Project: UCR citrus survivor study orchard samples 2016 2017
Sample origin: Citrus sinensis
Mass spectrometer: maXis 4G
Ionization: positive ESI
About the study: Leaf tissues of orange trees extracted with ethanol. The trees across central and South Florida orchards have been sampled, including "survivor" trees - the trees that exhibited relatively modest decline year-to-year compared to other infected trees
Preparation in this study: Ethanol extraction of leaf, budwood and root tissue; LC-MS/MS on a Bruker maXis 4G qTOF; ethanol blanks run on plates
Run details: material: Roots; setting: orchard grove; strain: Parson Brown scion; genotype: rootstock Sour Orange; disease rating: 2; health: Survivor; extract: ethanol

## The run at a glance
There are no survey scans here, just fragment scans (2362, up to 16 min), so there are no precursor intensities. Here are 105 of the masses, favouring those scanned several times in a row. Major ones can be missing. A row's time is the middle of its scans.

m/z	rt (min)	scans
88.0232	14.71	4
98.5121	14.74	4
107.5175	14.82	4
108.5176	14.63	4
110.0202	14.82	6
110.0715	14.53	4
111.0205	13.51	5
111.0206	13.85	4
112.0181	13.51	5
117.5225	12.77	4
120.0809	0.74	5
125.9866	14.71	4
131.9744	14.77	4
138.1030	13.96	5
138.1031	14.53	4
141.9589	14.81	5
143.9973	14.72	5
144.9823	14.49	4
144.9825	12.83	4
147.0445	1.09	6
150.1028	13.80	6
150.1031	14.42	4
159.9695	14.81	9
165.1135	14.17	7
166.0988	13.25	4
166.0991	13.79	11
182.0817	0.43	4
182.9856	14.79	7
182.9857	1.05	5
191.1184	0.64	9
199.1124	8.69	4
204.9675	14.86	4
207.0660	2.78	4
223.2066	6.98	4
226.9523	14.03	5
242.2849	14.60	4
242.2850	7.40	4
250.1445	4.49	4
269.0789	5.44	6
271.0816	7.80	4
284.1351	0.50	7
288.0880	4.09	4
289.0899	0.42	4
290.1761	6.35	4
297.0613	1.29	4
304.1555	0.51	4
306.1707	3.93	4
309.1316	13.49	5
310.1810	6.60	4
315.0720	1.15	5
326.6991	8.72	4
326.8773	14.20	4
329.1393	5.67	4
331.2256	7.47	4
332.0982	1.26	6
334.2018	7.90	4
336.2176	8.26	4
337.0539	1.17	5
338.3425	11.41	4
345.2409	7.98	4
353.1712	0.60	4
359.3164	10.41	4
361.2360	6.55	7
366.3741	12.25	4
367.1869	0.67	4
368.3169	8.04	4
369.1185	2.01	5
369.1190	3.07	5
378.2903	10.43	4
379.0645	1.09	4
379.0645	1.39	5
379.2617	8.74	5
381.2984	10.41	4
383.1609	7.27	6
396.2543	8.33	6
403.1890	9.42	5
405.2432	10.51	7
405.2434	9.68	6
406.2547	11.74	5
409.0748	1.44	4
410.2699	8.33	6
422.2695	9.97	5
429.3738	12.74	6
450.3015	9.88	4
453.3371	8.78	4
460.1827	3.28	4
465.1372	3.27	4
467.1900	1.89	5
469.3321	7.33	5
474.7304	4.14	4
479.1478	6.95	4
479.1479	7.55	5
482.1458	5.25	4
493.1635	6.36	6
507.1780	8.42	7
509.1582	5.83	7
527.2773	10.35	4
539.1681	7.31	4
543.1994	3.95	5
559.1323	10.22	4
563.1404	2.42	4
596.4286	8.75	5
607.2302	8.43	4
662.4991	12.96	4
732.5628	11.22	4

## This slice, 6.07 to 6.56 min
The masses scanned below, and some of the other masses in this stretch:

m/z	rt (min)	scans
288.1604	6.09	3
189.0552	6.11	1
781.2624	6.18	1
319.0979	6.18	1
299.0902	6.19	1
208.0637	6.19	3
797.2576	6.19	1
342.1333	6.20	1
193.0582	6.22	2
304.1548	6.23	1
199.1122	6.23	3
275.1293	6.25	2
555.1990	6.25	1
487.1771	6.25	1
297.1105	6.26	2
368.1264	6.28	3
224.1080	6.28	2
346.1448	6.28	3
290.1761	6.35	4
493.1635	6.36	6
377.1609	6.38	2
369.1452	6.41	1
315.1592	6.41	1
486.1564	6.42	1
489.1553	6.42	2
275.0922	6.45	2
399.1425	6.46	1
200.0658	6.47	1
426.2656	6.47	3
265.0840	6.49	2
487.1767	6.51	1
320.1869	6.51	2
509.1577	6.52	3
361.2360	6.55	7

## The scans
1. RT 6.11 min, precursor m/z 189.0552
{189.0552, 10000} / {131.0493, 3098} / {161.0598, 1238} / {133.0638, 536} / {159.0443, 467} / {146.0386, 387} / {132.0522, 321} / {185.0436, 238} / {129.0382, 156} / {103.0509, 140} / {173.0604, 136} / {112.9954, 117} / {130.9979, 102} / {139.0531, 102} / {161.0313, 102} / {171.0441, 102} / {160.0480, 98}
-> The ion is C11H9O3+. This scan alone may not settle the call. (p = 0.98).
Assigned peaks:
  m/z 189.0552 C11H9O3+ (precursor)
  m/z 161.0598 C10H9O2+ loss of CO
  m/z 159.0443 C10H7O2+ loss of CH2O
  m/z 131.0493 C9H7O+ loss of C2H2O2
Chance of each structure for C11H10O4 [M+H-H2O]+:
  0.10 8-(hydroxymethyl)-7-methoxy-2H-chromen-2-one, COc1ccc2ccc(=O)oc2c1CO
  0.90 something else

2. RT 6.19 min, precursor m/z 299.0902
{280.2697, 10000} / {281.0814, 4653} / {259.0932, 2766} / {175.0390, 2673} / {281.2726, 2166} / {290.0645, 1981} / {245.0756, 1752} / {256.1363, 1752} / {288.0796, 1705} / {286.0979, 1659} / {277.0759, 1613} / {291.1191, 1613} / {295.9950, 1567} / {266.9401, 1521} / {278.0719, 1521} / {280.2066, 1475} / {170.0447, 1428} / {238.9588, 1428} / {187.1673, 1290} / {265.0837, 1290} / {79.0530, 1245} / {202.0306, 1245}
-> Best ion formula, uncertain: C15H16NaO5+. This scan alone may not settle the call. Much of the strong signal is not assigned to this ion.

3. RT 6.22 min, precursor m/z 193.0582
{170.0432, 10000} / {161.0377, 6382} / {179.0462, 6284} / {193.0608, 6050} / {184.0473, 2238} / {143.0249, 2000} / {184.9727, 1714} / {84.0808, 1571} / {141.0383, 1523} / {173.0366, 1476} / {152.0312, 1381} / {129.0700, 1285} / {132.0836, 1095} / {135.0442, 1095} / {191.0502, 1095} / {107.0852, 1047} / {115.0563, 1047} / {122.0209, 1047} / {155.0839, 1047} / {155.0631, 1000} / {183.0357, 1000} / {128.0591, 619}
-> Low-mass fragments fit 84.0808 C5H10N+. Formula: undetermined. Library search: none.

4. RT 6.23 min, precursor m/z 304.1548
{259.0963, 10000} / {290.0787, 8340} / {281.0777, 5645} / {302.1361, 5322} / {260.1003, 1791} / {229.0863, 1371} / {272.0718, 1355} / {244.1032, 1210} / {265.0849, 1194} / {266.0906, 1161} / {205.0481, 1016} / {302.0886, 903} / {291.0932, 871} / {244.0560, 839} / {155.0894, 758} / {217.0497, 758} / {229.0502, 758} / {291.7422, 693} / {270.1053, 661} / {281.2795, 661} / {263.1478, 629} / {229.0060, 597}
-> Best ion formula, uncertain: C17H22NO4+. This scan alone may not settle the call. Much of the strong signal is not assigned to this ion.

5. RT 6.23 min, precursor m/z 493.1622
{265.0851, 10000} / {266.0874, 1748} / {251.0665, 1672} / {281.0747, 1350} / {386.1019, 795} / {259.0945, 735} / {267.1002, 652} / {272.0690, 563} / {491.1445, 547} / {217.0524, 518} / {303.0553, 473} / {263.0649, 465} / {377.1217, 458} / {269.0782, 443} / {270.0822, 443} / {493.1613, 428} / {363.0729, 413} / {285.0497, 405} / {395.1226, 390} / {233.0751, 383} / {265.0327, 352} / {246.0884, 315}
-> Best ion formula, uncertain: C29H26NaO6+. This scan alone may not settle the call.

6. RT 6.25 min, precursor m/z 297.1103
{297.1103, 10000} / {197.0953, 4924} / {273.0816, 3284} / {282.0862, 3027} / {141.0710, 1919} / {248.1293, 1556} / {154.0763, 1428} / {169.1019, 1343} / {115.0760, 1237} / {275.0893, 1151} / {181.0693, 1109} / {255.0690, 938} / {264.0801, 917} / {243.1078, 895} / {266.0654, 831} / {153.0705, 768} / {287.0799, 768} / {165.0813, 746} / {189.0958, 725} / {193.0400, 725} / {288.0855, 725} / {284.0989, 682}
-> Best ion formula, uncertain: C16H18NaO4+. This scan alone may not settle the call.

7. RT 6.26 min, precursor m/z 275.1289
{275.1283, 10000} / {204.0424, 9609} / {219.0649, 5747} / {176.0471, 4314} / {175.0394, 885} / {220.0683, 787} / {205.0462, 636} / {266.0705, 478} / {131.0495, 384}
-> [M+H]+ of C16H18O4; a weak lead is O-Methylcedrelopsin, COc1cc2ccc(=O)oc2c(CC=C(C)C)c1OC or something close to it. (p = 0.58). Likely class: Coumarins and derivatives.
Assigned peaks:
  m/z 275.1283 C16H19O4+ (precursor)
  m/z 219.0649 C12H11O4+ loss of C4H8
  m/z 204.0424 C11H8O4+•
  m/z 176.0471 C10H8O3+•
  m/z 175.0394 C10H7O3+

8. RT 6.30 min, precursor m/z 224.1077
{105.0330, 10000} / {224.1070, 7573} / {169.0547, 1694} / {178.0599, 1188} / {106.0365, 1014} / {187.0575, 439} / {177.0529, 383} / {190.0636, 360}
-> Best ion formula, uncertain: C15H14NO+. (p = 0.80).
Assigned peaks:
  m/z 224.1070 C15H14NO+ (precursor)
  m/z 105.0330 C7H5O+

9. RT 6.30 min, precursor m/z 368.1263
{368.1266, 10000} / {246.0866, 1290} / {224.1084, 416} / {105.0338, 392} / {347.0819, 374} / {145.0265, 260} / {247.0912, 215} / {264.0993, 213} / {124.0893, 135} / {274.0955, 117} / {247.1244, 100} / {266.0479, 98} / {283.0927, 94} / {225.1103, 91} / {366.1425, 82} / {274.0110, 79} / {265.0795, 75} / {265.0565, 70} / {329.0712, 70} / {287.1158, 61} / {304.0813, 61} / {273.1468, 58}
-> Best ion formula, uncertain: C22H19NNaO3+. This ion alone may not settle the call.

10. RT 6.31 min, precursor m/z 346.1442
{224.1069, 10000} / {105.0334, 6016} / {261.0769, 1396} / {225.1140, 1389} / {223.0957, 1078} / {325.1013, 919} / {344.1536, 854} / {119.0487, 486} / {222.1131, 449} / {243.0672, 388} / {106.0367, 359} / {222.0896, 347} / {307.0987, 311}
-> C22H20NO3+; most likely C22H19NO3 as [M+H]+. No structure assigned. (p = 0.82).
Assigned peaks:
  m/z 224.1069 C15H14NO+
  m/z 119.0487 C8H7O+
  m/z 105.0334 C7H5O+
Chance of each structure for C22H19NO3 [M+H]+:
  0.30 (2-benzamido-1-phenylethyl) benzoate, O=C(NCC(OC(=O)c1ccccc1)c1ccccc1)c1ccccc1
  0.70 something else

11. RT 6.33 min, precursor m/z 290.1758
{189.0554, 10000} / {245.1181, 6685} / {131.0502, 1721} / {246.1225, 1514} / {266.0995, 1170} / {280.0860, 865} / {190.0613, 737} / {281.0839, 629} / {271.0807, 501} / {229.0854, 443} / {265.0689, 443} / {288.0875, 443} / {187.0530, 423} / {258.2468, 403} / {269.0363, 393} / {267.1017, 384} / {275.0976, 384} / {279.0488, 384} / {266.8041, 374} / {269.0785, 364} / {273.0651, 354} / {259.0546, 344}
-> The ion is C17H24NO3+. (p = 0.93).
Assigned peaks:
  m/z 245.1181 C15H17O3+ loss of C2H7N
  m/z 189.0554 C11H9O3+
  m/z 131.0502 C9H7O+

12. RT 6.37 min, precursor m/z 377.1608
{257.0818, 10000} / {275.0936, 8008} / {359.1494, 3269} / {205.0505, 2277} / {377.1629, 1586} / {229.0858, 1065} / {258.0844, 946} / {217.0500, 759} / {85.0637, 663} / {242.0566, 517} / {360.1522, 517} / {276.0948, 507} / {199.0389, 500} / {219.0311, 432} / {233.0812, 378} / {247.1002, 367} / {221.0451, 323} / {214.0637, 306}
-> C20H25O7+; most likely C20H24O7 as [M+H]+. No structure assigned. (p = 0.98).
Assigned peaks:
  m/z 377.1629 C20H25O7+ (precursor)
  m/z 359.1494 C20H23O6+ loss of H2O
  m/z 257.0818 C15H13O4+
  m/z 229.0858 C14H13O3+
  m/z 217.0500 C12H9O4+
  m/z 205.0505 C11H9O4+
  m/z 199.0389 C12H7O3+

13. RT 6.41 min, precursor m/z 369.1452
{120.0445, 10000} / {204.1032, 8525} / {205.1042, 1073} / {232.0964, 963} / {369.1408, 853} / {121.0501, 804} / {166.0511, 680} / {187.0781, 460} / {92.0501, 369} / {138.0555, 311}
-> C20H21N2O5+; most likely C20H20N2O5 as [M+H]+. No structure assigned. (p = 0.76).
Assigned peaks:
  m/z 232.0964 C13H14NO3+
  m/z 204.1032 C12H14NO2+
  m/z 166.0511 C8H8NO3+
  m/z 120.0445 C7H6NO+

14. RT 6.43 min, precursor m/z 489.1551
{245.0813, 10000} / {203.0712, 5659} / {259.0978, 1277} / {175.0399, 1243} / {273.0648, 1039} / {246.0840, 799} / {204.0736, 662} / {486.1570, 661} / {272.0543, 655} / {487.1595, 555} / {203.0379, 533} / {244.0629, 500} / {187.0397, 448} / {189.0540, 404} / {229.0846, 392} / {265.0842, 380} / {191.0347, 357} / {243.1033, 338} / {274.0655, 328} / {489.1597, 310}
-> The ion is C28H25O8+. (p = 0.97). Likely class: Coumarins and derivatives.
Assigned peaks:
  m/z 489.1597 C28H25O8+ (precursor)
  m/z 259.0978 C15H15O4+
  m/z 245.0813 C14H13O4+
  m/z 203.0712 C12H11O3+
  m/z 187.0397 C11H7O3+
  m/z 175.0399 C10H7O3+

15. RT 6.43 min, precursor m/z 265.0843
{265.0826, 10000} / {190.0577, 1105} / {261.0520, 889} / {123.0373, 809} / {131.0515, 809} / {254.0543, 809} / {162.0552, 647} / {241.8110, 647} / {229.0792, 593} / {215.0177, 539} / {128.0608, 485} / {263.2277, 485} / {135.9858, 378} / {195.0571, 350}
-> Best ion formula, uncertain: C15H14NaO3+. This ion alone may not settle the call.

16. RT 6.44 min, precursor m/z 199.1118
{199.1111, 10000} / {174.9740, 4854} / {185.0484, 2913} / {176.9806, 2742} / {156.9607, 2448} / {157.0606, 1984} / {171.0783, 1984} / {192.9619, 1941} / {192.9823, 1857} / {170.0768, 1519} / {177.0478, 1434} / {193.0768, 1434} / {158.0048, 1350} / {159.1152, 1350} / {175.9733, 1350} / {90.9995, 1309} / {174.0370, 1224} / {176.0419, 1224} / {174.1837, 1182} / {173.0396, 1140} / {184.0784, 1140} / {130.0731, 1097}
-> Best ion formula, uncertain: C14H15O+. This scan alone may not settle the call. Much of the strong signal is not assigned to this ion.

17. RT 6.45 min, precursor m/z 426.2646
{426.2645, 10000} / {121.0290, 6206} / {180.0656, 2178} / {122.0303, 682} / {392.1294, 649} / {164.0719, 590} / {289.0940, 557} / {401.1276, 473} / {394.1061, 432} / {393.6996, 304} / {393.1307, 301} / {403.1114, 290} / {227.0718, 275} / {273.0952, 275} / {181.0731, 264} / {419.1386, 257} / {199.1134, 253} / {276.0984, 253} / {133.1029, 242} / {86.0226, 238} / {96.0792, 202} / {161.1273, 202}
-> C26H36NO4+; most likely C26H35NO4 as [M+H]+. No structure assigned. This scan alone may not settle the call. (p = 0.74).
Assigned peaks:
  m/z 426.2645 C26H36NO4+ (precursor)
  m/z 180.0656 C9H10NO3+
  m/z 164.0719 C9H10NO2+
  m/z 121.0290 C7H5O2+

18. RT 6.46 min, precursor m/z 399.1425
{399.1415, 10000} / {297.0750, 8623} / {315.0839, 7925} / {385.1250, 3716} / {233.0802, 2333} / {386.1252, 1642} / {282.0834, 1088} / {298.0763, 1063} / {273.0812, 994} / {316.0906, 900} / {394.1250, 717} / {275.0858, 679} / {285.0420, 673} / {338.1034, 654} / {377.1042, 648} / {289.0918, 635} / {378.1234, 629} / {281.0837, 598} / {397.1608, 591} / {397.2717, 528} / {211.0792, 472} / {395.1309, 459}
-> Elutes with scan 12, and together they fit one molecule, C20H24O7, as [M+H]+ there and [M+Na]+ here. That would make the ion C20H24NaO7+.
Assigned peaks:
  m/z 399.1415 C20H24NaO7+ (precursor)
  m/z 315.0839 C15H16NaO6+ loss of C5H8O
  m/z 297.0750 C15H14NaO5+

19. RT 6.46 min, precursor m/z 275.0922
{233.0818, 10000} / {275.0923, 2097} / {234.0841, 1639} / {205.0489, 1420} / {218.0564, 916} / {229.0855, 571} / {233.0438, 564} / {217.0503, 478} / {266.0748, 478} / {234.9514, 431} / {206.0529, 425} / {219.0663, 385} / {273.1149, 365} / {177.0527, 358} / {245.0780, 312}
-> C15H15O5+; most likely C15H14O5 as [M+H]+. No structure assigned. This scan alone may not settle the call. (p = 0.76).
Assigned peaks:
  m/z 275.0923 C15H15O5+ (precursor)
  m/z 233.0818 C13H13O4+ loss of C2H2O
  m/z 229.0855 C14H13O3+ loss of CH2O2
  m/z 217.0503 C12H9O4+ loss of C3H6O

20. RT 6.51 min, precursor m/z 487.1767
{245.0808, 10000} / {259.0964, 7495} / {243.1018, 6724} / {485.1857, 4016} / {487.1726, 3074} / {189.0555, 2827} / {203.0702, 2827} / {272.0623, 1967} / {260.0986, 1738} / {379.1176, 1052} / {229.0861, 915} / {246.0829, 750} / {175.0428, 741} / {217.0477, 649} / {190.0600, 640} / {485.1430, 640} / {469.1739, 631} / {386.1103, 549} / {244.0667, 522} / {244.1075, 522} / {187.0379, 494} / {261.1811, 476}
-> C29H27O7+; most likely C29H26O7 as [M+H]+. No structure assigned. (p = 0.84).
Assigned peaks:
  m/z 487.1726 C29H27O7+ (precursor)
  m/z 379.1176 C22H19O6+
  m/z 259.0964 C15H15O4+
  m/z 245.0808 C14H13O4+
  m/z 243.1018 C15H15O3+
  m/z 229.0861 C14H13O3+
  m/z 203.0702 C12H11O3+
  m/z 189.0555 C11H9O3+

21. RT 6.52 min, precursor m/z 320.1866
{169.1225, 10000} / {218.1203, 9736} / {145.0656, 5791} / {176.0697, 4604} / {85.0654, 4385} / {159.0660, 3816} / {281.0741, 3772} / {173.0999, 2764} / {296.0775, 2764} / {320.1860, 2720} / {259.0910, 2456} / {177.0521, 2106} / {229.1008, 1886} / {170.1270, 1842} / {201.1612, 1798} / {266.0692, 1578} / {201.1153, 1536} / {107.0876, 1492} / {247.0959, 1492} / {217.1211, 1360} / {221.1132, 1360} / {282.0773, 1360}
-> C18H26NO4+; most likely C18H25NO4 as [M+H]+. No structure assigned. Much of the strong signal is not assigned to this ion.

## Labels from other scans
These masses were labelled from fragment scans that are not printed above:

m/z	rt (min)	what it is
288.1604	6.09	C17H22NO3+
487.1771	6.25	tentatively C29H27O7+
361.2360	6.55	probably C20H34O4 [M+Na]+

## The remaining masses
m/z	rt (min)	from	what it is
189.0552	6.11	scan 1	probably C11H9O3+
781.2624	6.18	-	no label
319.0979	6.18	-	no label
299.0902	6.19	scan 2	tentatively C15H16NaO5+ (the spectrum may be mixed)
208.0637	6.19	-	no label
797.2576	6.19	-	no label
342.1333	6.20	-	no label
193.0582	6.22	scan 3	no label
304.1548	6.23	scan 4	tentatively C17H22NO4+ (the spectrum may be mixed)
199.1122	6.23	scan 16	tentatively C14H15O+ (the spectrum may be mixed)
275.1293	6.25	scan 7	tentatively O-Methylcedrelopsin or an isomer, C16H18O4 [M+H]+
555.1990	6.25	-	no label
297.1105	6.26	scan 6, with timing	probably [M+Na]+ of the molecule that gives 275.1293 (tentatively O-Methylcedrelopsin or an isomer)
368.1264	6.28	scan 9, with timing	probably [M+Na]+ of the molecule that gives 346.1448 (C22H19NO3)
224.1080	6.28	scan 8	tentatively C15H14NO+
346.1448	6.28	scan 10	probably C22H19NO3 [M+H]+
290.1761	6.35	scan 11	C17H24NO3+
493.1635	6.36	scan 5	tentatively C29H26NaO6+
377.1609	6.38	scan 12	probably C20H24O7 [M+H]+
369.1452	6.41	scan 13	probably C20H20N2O5 [M+H]+
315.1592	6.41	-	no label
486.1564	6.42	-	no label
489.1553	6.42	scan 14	C28H25O8+
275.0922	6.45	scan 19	probably C15H14O5 [M+H]+
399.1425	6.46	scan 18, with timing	probably [M+Na]+ of the molecule that gives 377.1609 (C20H24O7)
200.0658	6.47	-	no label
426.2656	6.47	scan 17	probably C26H35NO4 [M+H]+
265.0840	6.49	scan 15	tentatively C15H14NaO3+
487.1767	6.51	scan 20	probably C29H26O7 [M+H]+
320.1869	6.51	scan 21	probably C18H25NO4 [M+H]+ (the spectrum may be mixed)
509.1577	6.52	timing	probably [M+Na]+ of the molecule that gives 487.1767 (C29H26O7)

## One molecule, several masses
- At 6.25 min, 2 masses probably come from one molecule, tentatively O-Methylcedrelopsin or an isomer (C16H18O4): 275.1293 [M+H]+ and 297.1105 [M+Na]+.
- At 6.28 min, 2 masses probably come from one molecule, C22H19NO3: 346.1448 [M+H]+ and 368.1264 [M+Na]+.
- At 6.38 min, 2 masses probably come from one molecule, C20H24O7: 377.1609 [M+H]+ and 399.1425 [M+Na]+.
- At 6.51 min, 2 masses probably come from one molecule, C29H26O7: 487.1767 [M+H]+ and 509.1577 [M+Na]+.